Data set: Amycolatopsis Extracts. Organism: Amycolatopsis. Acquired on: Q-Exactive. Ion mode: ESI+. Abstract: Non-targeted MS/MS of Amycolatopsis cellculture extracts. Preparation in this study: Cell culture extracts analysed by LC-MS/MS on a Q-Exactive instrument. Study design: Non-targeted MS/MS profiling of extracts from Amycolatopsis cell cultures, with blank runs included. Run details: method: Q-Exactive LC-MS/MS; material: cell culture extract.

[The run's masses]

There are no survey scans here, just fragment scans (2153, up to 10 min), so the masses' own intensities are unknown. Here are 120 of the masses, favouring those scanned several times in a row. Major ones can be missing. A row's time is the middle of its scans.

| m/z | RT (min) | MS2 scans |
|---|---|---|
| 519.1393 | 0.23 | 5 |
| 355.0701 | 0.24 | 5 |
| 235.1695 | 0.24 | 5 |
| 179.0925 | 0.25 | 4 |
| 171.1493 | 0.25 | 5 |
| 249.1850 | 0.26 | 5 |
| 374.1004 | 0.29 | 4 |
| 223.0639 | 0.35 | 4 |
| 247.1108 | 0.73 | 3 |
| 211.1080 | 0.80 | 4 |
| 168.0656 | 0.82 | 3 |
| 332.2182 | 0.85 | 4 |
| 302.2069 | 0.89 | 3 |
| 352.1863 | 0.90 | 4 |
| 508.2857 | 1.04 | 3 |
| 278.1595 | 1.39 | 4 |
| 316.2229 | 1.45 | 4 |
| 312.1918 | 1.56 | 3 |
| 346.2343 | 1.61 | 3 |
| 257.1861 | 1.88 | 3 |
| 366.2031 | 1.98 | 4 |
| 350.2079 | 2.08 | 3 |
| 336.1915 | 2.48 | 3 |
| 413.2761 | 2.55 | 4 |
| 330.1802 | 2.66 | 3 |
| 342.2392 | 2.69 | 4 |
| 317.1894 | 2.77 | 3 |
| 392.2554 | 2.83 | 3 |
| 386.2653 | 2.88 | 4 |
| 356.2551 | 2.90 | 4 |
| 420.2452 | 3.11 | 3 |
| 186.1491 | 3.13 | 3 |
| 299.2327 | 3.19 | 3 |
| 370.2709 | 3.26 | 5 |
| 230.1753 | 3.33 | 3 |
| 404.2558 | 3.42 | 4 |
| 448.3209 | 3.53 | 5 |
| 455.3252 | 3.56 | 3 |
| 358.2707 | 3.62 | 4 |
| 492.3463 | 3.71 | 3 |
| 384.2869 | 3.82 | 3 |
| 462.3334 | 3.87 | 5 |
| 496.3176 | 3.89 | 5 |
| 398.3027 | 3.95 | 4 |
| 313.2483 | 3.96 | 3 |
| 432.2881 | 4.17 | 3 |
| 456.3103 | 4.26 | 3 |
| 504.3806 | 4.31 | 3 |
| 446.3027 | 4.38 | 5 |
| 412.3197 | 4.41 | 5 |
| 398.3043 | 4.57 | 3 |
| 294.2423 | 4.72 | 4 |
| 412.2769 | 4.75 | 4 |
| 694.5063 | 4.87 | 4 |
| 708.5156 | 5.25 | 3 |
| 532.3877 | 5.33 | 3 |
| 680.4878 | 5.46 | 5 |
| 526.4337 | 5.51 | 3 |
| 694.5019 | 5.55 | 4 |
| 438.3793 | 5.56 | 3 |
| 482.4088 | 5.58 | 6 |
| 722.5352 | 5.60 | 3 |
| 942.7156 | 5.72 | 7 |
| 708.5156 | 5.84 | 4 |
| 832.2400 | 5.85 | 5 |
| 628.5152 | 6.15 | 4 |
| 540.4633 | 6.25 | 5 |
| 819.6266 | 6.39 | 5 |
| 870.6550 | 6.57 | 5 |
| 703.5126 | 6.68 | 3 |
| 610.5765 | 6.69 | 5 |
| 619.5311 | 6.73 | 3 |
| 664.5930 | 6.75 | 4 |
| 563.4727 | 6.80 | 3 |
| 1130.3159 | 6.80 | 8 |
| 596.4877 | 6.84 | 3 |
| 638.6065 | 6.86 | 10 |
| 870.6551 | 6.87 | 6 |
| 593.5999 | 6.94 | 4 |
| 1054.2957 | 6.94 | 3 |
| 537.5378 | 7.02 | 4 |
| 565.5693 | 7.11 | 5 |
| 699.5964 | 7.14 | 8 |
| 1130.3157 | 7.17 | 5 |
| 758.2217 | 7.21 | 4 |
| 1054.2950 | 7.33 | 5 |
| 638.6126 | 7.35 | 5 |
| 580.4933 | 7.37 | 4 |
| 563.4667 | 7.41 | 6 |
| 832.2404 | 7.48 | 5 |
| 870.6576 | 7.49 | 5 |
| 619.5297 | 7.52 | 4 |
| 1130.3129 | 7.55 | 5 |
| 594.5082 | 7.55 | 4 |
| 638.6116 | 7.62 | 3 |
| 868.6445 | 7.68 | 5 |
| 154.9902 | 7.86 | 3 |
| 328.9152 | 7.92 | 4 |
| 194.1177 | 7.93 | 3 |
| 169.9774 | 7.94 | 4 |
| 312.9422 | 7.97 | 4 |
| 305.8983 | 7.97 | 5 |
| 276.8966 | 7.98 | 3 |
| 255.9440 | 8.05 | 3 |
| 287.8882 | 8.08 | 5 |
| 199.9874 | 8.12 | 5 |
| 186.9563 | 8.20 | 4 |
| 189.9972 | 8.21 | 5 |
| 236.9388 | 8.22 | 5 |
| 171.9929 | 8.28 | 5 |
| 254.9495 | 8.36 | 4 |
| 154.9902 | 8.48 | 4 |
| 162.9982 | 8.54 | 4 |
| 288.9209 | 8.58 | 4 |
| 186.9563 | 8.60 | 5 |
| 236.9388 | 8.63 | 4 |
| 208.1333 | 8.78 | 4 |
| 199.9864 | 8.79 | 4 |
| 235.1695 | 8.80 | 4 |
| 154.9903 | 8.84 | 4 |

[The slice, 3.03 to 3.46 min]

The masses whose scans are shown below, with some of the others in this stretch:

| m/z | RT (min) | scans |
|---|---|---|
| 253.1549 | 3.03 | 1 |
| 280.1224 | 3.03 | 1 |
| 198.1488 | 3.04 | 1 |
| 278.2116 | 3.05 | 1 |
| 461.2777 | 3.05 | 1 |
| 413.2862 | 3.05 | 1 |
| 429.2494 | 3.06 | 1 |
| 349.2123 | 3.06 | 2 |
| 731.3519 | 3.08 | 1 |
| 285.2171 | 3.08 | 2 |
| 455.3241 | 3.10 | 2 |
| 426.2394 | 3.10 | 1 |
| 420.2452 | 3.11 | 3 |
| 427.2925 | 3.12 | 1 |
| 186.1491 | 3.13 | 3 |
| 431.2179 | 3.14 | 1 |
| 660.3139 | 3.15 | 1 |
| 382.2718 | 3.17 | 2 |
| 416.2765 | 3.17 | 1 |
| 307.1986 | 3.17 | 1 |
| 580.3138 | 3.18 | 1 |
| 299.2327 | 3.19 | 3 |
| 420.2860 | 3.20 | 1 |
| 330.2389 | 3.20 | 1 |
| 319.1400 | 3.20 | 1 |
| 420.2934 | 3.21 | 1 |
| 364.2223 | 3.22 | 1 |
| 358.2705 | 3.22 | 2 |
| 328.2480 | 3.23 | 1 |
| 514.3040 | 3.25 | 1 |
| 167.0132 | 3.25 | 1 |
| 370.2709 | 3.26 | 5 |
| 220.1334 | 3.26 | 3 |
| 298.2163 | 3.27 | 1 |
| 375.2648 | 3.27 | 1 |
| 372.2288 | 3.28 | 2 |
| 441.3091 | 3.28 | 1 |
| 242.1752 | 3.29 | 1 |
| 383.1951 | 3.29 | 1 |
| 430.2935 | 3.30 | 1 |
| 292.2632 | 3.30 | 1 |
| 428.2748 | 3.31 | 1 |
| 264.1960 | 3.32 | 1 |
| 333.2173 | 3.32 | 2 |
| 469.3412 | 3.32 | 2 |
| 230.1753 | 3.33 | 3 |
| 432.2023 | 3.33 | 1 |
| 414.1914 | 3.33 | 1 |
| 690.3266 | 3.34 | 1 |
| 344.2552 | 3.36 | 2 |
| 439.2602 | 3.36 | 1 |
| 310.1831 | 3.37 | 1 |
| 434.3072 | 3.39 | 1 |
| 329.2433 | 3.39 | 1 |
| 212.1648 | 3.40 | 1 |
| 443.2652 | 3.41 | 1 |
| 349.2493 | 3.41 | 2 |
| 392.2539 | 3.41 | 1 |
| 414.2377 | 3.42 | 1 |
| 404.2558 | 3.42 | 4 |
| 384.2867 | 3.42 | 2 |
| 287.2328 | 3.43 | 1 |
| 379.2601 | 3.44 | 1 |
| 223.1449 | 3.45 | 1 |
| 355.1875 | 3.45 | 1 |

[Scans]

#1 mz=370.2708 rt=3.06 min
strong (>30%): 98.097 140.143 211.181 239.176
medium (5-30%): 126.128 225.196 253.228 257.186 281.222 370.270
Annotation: Tentative composition C19H36N3O4+. This scan alone may not settle the call. Confidence 0.75.
Peaks:
- 98.097 C6H12N+
- 126.128 C8H16N+
- 140.143 C9H18N+
- 211.181 C12H23N2O+
- 225.196 C13H25N2O+
- 239.176 C13H23N2O2+
- 253.228 C15H29N2O+
- 257.186 C13H25N2O3+
- 281.222 C16H29N2O2+ (loss of C3H7NO2)
- 370.270 C19H36N3O4+ (precursor)

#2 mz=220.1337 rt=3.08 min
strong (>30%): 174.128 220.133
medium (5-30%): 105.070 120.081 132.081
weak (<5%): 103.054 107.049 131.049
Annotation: The ion is C13H18NO2+. Confidence 1.00. Likely class: Carboxylic acids and derivatives.
Peaks:
- 103.054 C8H7+
- 105.070 C8H9+
- 120.081 C8H10N+
- 132.081 C9H10N+ (loss of C4H8O2)
- 174.128 C12H16N+ (loss of CH2O2)
- 220.133 C13H18NO2+ (precursor)

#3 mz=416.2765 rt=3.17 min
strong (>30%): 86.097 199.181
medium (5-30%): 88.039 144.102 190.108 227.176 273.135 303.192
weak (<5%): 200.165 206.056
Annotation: C20H38N3O6+; most likely C20H37N3O6 as [M+H]+. No structure assigned. Confidence 0.97. Likely class: Polypeptides.
Peaks:
- 86.097 C5H12N+
- 88.039 C3H6NO2+
- 144.102 C7H14NO2+
- 190.108 C8H16NO4+
- 199.181 C11H23N2O+
- 227.176 C12H23N2O2+
- 273.135 C13H21O6+
- 303.192 C14H27N2O5+

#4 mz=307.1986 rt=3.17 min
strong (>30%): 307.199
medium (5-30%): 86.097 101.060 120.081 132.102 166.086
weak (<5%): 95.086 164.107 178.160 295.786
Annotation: Tentative composition C15H28N2NaO3+. Another ion of the same compound would help confirm this. Confidence 0.63.
Peaks:
- 86.097 C5H12N+
- 95.086 C7H11+
- 101.060 C5H9O2+
- 120.081 C8H10N+
- 132.102 C6H14NO2+
- 164.107 C10H14NO+
- 166.086 C9H12NO2+
- 178.160 C12H20N+
- 307.199 C15H28N2NaO3+ (precursor)

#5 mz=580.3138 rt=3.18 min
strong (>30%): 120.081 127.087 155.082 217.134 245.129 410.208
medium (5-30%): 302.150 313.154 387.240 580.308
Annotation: C31H42N5O6+; most likely C31H41N5O6 as [M+H]+. No structure assigned. Confidence 0.99. Likely class: Polypeptides.
Peaks:
- 120.081 C8H10N+
- 127.087 C6H11N2O+
- 155.082 C7H11N2O2+
- 217.134 C13H17N2O+
- 245.129 C14H17N2O2+
- 302.150 C16H20N3O3+
- 313.154 C18H21N2O3+
- 387.240 C21H31N4O3+
- 410.208 C23H28N3O4+
- 580.308 C31H42N5O6+ (precursor)

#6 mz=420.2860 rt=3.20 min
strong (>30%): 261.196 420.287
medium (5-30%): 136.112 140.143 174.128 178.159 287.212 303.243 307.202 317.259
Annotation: C23H38N3O4+; most likely C23H37N3O4 as [M+H]+. No structure assigned. Confidence 0.95.
Peaks:
- 136.112 C9H14N+
- 140.143 C9H18N+
- 174.128 C12H16N+
- 178.159 C12H20N+
- 261.196 C16H25N2O+
- 287.212 C18H27N2O+
- 303.243 C19H31N2O+
- 307.202 C17H27N2O3+
- 317.259 C20H33N2O+
- 420.287 C23H38N3O4+ (precursor)

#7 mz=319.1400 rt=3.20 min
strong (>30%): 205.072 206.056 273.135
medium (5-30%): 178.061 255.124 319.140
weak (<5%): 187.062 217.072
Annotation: C15H19N4O4+; most likely C15H18N4O4 as [M+H]+. No structure assigned. Confidence 0.99. Likely class: Carboxylic acids and derivatives.
Chance of each structure for C15H18N4O4 [M+H]+:
- 15% CCC(C)C(NC(=O)c1ccc2nc(C)[nH]c(=O)c2n1)C(=O)O (in silico)
- 85% something else
Peaks:
- 178.061 C8H8N3O2+
- 205.072 C9H9N4O2+
- 206.056 C9H8N3O3+
- 217.072 C10H9N4O2+
- 255.124 C14H15N4O+ (loss of CH2O2 + H2O)
- 273.135 C14H17N4O2+ (loss of CH2O2)
- 319.140 C15H19N4O4+ (precursor)

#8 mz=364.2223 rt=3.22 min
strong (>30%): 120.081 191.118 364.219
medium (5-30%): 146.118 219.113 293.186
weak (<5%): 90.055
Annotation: C19H30N3O4+; most likely C19H29N3O4 as [M+H]+. No structure assigned. Confidence 0.99.
Chance of each structure for C19H29N3O4 [M+H]+:
- 14% COC(=O)C(CC(C)C)NC(=O)C(Cc1ccccc1)NC(=O)C(C)N (in silico)
- 86% something else
Peaks:
- 120.081 C8H10N+
- 146.118 C7H16NO2+
- 191.118 C11H15N2O+
- 219.113 C12H15N2O2+
- 293.186 C16H25N2O3+ (loss of C3H5NO)

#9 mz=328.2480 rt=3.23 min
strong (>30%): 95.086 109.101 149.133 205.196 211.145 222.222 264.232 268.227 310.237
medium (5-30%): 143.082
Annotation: C18H34NO4+; most likely C18H33NO4 as [M+H]+. No structure assigned. Confidence 0.92. Likely class: Carboxylic acids and derivatives.
Peaks:
- 95.086 C7H11+
- 109.101 C8H13+
- 149.133 C11H17+
- 205.196 C15H25+
- 222.222 C15H28N+
- 264.232 C17H30NO+ (loss of CH2O2 + H2O)
- 268.227 C16H30NO2+ (loss of C2H4O2)
- 310.237 C18H32NO3+ (loss of H2O)

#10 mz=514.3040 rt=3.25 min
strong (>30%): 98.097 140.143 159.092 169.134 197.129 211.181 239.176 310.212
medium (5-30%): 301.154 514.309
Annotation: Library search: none. Formula: undetermined. By mass alone: 159.092 C10H11N2+, 140.143 C9H18N+, 98.097 C6H12N+.

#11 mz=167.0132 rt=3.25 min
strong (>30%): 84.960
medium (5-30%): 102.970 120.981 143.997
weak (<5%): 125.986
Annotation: Reads as inorganic or metal-containing ion. Confidence 0.80.

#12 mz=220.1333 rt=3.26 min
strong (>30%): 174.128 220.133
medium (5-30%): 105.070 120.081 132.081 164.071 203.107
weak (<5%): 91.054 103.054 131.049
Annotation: The ion is C13H18NO2+. Confidence 1.00.
Peaks:
- 91.054 C7H7+
- 105.070 C8H9+
- 120.081 C8H10N+
- 131.049 C9H7O+ (loss of C4H11NO)
- 132.081 C9H10N+ (loss of C4H8O2)
- 164.071 C9H10NO2+ (loss of C4H8)
- 174.128 C12H16N+ (loss of CH2O2)
- 203.107 C13H15O2+ (loss of NH3)
- 220.133 C13H18NO2+ (precursor)

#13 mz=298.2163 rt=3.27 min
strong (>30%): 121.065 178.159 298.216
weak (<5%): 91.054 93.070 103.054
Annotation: C20H28NO+; most likely C20H27NO as [M+H]+. No structure assigned. Confidence 0.88. Likely class: Benzene and substituted derivatives.
Chance of each structure for C20H27NO [M+H]+:
- 48% 4-[2-(6-phenylhexylamino)ethyl]phenol, Oc1ccc(CCNCCCCCCc2ccccc2)cc1
- 52% something else
Peaks:
- 93.070 C7H9+
- 121.065 C8H9O+
- 178.159 C12H20N+
- 298.216 C20H28NO+ (precursor)

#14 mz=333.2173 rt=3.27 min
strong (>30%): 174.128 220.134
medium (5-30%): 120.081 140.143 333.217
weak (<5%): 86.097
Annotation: Ion C19H29N2O3+; neutral C19H28N2O3, RDBE 7; structure open.
Peaks:
- 86.097 C5H12N+
- 120.081 C8H10N+
- 140.143 C9H18N+
- 174.128 C12H16N+
- 220.134 C13H18NO2+
- 333.217 C19H29N2O3+ (precursor)

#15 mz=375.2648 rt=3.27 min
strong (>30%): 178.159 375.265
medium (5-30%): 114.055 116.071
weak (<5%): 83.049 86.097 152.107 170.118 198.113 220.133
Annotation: C22H35N2O3+; most likely C22H34N2O3 as [M+H]+. No structure assigned. Confidence 0.76.
Chance of each structure for C22H34N2O3 [M+H]+:
- 14% CC(C)(C)OC(=O)N1CCCC1C(=O)N1CCC(CC2=CCCC=C2)CC1
- 5% CCC1(CC)OC12C(c1ccccc1)N(C(C)(C)C)OC21NC(C)(C)CO1
- 81% something else
Peaks:
- 83.049 C5H7O+
- 114.055 C5H8NO2+
- 116.071 C5H10NO2+
- 152.107 C9H14NO+
- 178.159 C12H20N+
- 375.265 C22H35N2O3+ (precursor)

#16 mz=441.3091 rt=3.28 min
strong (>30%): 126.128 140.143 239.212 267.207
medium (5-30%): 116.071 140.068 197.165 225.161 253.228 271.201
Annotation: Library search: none. Formula: undetermined. By mass alone: 140.143 C9H18N+, 126.128 C8H16N+, 116.071 C5H10NO2+.

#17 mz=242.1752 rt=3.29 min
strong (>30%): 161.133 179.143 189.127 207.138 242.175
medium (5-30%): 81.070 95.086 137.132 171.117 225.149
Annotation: The ion is C13H24NO3+. Confidence 0.99.
Peaks:
- 81.070 C6H9+
- 95.086 C7H11+
- 137.132 C10H17+
- 161.133 C12H17+
- 171.117 C13H15+
- 179.143 C12H19O+ (loss of CH5NO2)
- 189.127 C13H17O+ (loss of 2 H2O + NH3)
- 207.138 C13H19O2+ (loss of H2O + NH3)
- 225.149 C13H21O3+ (loss of NH3)
- 242.175 C13H24NO3+ (precursor)

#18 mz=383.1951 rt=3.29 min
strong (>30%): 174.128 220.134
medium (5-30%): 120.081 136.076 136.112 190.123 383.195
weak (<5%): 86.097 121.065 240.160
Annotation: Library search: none. Ranked ion formulas (unconfirmed): C22H27N2O4+ 0.15. By mass alone: 174.128 C12H16N+, 136.112 C9H14N+, 136.076 C8H10NO+, 120.081 C8H10N+.

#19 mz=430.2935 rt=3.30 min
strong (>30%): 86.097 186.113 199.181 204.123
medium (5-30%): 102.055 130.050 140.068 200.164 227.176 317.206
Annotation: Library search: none. Formula: undetermined. By mass alone: 130.050 C5H8NO3+, 102.055 C4H8NO2+, 86.097 C5H12N+.

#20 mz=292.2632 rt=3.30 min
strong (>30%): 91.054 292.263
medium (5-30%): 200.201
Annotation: C19H34NO+; most likely C19H33NO as [M+H]+. No structure assigned. Confidence 0.85.
Peaks:
- 91.054 C7H7+
- 200.201 C12H26NO+ (loss of C7H8)
- 292.263 C19H34NO+ (precursor)

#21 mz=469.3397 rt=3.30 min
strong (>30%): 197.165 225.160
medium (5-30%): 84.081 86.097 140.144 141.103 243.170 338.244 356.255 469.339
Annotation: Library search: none. Formula: undetermined. By mass alone: 141.103 C7H13N2O+, 140.144 C9H18N+, 86.097 C5H12N+, 84.081 C5H10N+.

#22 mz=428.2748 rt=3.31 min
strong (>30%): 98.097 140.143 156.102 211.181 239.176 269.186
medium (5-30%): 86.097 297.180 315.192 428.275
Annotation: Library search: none. Ranked ion formulas (unconfirmed): C21H38N3O6+ 0.14. By mass alone: 156.102 C8H14NO2+, 140.143 C9H18N+, 98.097 C6H12N+, 86.097 C5H12N+.

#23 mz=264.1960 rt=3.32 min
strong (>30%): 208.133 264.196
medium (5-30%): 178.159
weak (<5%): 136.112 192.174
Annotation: C16H26NO2+; most likely C16H25NO2 as [M+H]+. No structure assigned. Confidence 0.93.
Chance of each structure for C16H25NO2 [M+H]+:
- 15% N-(3,5-ditert-butyl-2-hydroxyphenyl)acetamide, CC(=O)Nc1cc(C(C)(C)C)cc(C(C)(C)C)c1O
- 4% N-(3,5-ditert-butyl-4-hydroxyphenyl)acetamide, CC(=O)Nc1cc(C(C)(C)C)c(O)c(C(C)(C)C)c1
- 81% something else
Peaks:
- 178.159 C12H20N+ (loss of C4H6O2)
- 208.133 C12H18NO2+ (loss of C4H8)
- 264.196 C16H26NO2+ (precursor)

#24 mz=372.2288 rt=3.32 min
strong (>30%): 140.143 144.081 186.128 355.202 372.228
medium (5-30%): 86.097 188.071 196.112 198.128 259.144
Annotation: C21H30N3O3+; most likely C21H29N3O3 as [M+H]+. No structure assigned. Confidence 0.83.
Peaks:
- 86.097 C5H12N+
- 140.143 C9H18N+
- 144.081 C10H10N+
- 186.128 C13H16N+
- 188.071 C11H10NO2+
- 196.112 C14H14N+
- 198.128 C14H16N+
- 259.144 C15H19N2O2+
- 355.202 C21H27N2O3+ (loss of NH3)
- 372.228 C21H30N3O3+ (precursor)

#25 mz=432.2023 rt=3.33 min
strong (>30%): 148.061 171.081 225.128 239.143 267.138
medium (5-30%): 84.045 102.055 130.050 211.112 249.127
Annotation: The ion is C23H30NO7+. Confidence 0.94.
Peaks:
- 84.045 C4H6NO+
- 102.055 C4H8NO2+
- 130.050 C5H8NO3+
- 148.061 C5H10NO4+
- 171.081 C12H11O+
- 211.112 C15H15O+
- 225.128 C16H17O+
- 239.143 C17H19O+
- 249.127 C18H17O+
- 267.138 C18H19O2+

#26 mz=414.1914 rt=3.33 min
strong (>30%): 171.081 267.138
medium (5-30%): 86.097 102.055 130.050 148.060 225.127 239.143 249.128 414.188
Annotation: C23H28NO6+; most likely C23H27NO6 as [M+H]+. No structure assigned. Confidence 0.84.
Peaks:
- 86.097 C5H12N+
- 102.055 C4H8NO2+
- 130.050 C5H8NO3+
- 148.060 C5H10NO4+
- 171.081 C12H11O+
- 225.127 C16H17O+
- 239.143 C17H19O+
- 249.128 C18H17O+
- 267.138 C18H19O2+
- 414.188 C23H28NO6+ (precursor)

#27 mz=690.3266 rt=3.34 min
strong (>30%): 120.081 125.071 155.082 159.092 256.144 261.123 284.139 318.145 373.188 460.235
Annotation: C35H44N7O8+; most likely C35H43N7O8 as [M+H]+. No structure assigned. Confidence 0.99. Likely class: Polypeptides.
Chance of each structure for C35H43N7O8 [M+H]+:
- 16% CC(=O)NC(C)C(=O)NC(Cc1ccccc1)C(=O)NCC(=O)N1CCCC1C(=O)NC(Cc1c[nH]c2ccccc12)C(=O)NC(C)C(=O)O (in silico)
- 84% something else
Peaks:
- 120.081 C8H10N+
- 125.071 C6H9N2O+
- 155.082 C7H11N2O2+
- 159.092 C10H11N2+
- 256.144 C15H18N3O+
- 261.123 C14H17N2O3+
- 284.139 C16H18N3O2+

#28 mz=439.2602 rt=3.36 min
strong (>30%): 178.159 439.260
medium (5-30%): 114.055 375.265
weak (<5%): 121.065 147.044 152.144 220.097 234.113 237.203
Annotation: Tentative composition C26H35N2O4+. Confidence 0.73.
Peaks:
- 114.055 C5H8NO2+
- 121.065 C8H9O+
- 147.044 C9H7O2+
- 178.159 C12H20N+
- 439.260 C26H35N2O4+ (precursor)

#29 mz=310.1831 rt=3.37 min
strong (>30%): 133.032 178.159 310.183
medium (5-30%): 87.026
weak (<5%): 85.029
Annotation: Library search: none. Ranked ion formulas (unconfirmed): C17H28NO2S+ 0.89. Top candidate: [M+H]+ of C17H27NO2S. Under C17H28NO2S+: fragments: 178.159 C12H20N+, 133.032 C5H9O2S+, 87.026 C4H7S+.

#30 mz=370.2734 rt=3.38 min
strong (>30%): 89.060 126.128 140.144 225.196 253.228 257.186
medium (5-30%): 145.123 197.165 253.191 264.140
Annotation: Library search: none. Formula: undetermined. By mass alone: 145.123 C8H17O2+, 140.144 C9H18N+, 126.128 C8H16N+, 89.060 C4H9O2+.

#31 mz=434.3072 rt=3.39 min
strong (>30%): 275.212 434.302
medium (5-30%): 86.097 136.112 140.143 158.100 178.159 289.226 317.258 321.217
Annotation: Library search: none. Formula: undetermined. By mass alone: 140.143 C9H18N+, 136.112 C9H14N+, 86.097 C5H12N+.

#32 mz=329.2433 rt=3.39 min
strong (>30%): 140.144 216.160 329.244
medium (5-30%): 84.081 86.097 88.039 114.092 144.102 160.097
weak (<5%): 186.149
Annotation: Tentative composition C17H33N2O4+. This scan alone may not settle the call. Confidence 0.76.
Peaks:
- 84.081 C5H10N+
- 86.097 C5H12N+
- 88.039 C3H6NO2+
- 114.092 C6H12NO+
- 140.144 C9H18N+
- 144.102 C7H14NO2+
- 160.097 C7H14NO3+
- 186.149 C10H20NO2+
- 216.160 C11H22NO3+
- 329.244 C17H33N2O4+ (precursor)

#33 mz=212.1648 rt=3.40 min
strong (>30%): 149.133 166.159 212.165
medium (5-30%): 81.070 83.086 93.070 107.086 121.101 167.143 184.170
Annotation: The ion is C12H22NO2+. Confidence 1.00.
Peaks:
- 81.070 C6H9+
- 83.086 C6H11+
- 93.070 C7H9+
- 107.086 C8H11+
- 121.101 C9H13+ (loss of C3H9NO2)
- 149.133 C11H17+ (loss of CH5NO2)
- 166.159 C11H20N+ (loss of CH2O2)
- 167.143 C11H19O+ (loss of CH3NO)
- 184.170 C11H22NO+ (loss of CO)
- 212.165 C12H22NO2+ (precursor)

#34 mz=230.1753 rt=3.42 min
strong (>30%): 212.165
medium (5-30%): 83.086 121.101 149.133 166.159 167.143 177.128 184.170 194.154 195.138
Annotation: C12H24NO3+; most likely C12H23NO3 as [M+H]+. No structure assigned. Confidence 0.98.
Chance of each structure for C12H23NO3 [M+H]+:
- 21% 12-amino-12-oxododecanoic acid, NC(=O)CCCCCCCCCCC(=O)O (in silico)
- 79% something else
Peaks:
- 83.086 C6H11+
- 121.101 C9H13+
- 149.133 C11H17+
- 166.159 C11H20N+ (loss of CH2O2 + H2O)
- 167.143 C11H19O+ (loss of CH5NO2)
- 177.128 C12H17O+ (loss of 2 H2O + NH3)
- 184.170 C11H22NO+ (loss of CH2O2)
- 194.154 C12H20NO+ (loss of 2 H2O)
- 195.138 C12H19O2+ (loss of H2O + NH3)
- 212.165 C12H22NO2+ (loss of H2O)

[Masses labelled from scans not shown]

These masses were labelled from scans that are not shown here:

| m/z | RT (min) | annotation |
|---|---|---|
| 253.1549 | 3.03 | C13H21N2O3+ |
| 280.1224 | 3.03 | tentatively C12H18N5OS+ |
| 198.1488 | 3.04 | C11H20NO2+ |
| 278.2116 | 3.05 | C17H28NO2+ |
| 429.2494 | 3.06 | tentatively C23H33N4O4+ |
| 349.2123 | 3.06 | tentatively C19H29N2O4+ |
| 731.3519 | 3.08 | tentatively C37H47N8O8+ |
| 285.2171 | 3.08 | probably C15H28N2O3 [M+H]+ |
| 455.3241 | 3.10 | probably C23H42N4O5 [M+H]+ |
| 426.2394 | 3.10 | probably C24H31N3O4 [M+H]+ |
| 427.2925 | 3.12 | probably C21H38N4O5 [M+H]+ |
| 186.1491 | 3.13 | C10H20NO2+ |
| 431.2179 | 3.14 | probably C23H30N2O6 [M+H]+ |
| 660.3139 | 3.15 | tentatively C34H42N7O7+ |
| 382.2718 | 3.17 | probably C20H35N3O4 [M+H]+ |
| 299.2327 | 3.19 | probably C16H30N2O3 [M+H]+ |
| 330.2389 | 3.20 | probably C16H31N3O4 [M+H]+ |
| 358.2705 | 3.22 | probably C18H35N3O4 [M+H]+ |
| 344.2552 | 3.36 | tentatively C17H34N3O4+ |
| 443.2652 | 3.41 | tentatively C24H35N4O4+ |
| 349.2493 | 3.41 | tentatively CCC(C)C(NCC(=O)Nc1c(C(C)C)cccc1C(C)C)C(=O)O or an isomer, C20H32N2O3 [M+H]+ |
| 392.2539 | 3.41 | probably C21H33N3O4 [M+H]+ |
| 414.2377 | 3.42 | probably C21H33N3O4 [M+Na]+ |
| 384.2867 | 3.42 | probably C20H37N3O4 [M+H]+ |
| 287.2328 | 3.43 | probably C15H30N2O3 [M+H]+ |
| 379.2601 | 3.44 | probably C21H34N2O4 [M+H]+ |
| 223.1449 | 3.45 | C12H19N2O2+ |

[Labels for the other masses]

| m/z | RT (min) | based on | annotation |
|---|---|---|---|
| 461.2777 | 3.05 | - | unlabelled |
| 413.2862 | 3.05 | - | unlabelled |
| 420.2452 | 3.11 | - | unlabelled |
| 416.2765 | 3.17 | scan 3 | probably C20H37N3O6 [M+H]+ |
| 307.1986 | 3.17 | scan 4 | tentatively C15H28N2NaO3+ |
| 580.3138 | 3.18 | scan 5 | probably C31H41N5O6 [M+H]+ |
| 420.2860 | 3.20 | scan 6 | probably C23H37N3O4 [M+H]+ |
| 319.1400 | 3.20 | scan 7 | probably C15H18N4O4 [M+H]+ |
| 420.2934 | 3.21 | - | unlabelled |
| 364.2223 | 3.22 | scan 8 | probably C19H29N3O4 [M+H]+ |
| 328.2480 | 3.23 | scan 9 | probably C18H33NO4 [M+H]+ |
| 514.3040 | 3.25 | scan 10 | unlabelled |
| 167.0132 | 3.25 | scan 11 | probably an inorganic or metal-containing ion |
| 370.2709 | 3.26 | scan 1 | tentatively C19H36N3O4+ |
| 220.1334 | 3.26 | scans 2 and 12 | C13H18NO2+ |
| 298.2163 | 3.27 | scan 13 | probably C20H27NO [M+H]+ |
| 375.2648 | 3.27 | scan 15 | probably C22H34N2O3 [M+H]+ |
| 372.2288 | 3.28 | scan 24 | probably C21H29N3O3 [M+H]+ |
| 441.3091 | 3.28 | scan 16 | unlabelled |
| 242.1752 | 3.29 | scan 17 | C13H24NO3+ |
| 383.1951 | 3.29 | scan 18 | unlabelled |
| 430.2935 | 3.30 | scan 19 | unlabelled |
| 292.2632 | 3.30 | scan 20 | probably C19H33NO [M+H]+ |
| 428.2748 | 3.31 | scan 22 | unlabelled |
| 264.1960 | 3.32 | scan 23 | probably C16H25NO2 [M+H]+ |
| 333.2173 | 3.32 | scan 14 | C19H29N2O3+ |
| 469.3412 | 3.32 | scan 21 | unlabelled |
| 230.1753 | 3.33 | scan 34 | probably C12H23NO3 [M+H]+ |
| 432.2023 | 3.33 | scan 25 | C23H30NO7+ |
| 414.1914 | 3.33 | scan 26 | probably C23H27NO6 [M+H]+ |
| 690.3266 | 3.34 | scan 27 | probably C35H43N7O8 [M+H]+ |
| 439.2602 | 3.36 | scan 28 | tentatively C26H35N2O4+ |
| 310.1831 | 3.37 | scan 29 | unlabelled |
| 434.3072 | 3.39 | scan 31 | unlabelled |
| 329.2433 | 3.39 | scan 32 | tentatively C17H33N2O4+ |
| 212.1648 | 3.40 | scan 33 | C12H22NO2+ |
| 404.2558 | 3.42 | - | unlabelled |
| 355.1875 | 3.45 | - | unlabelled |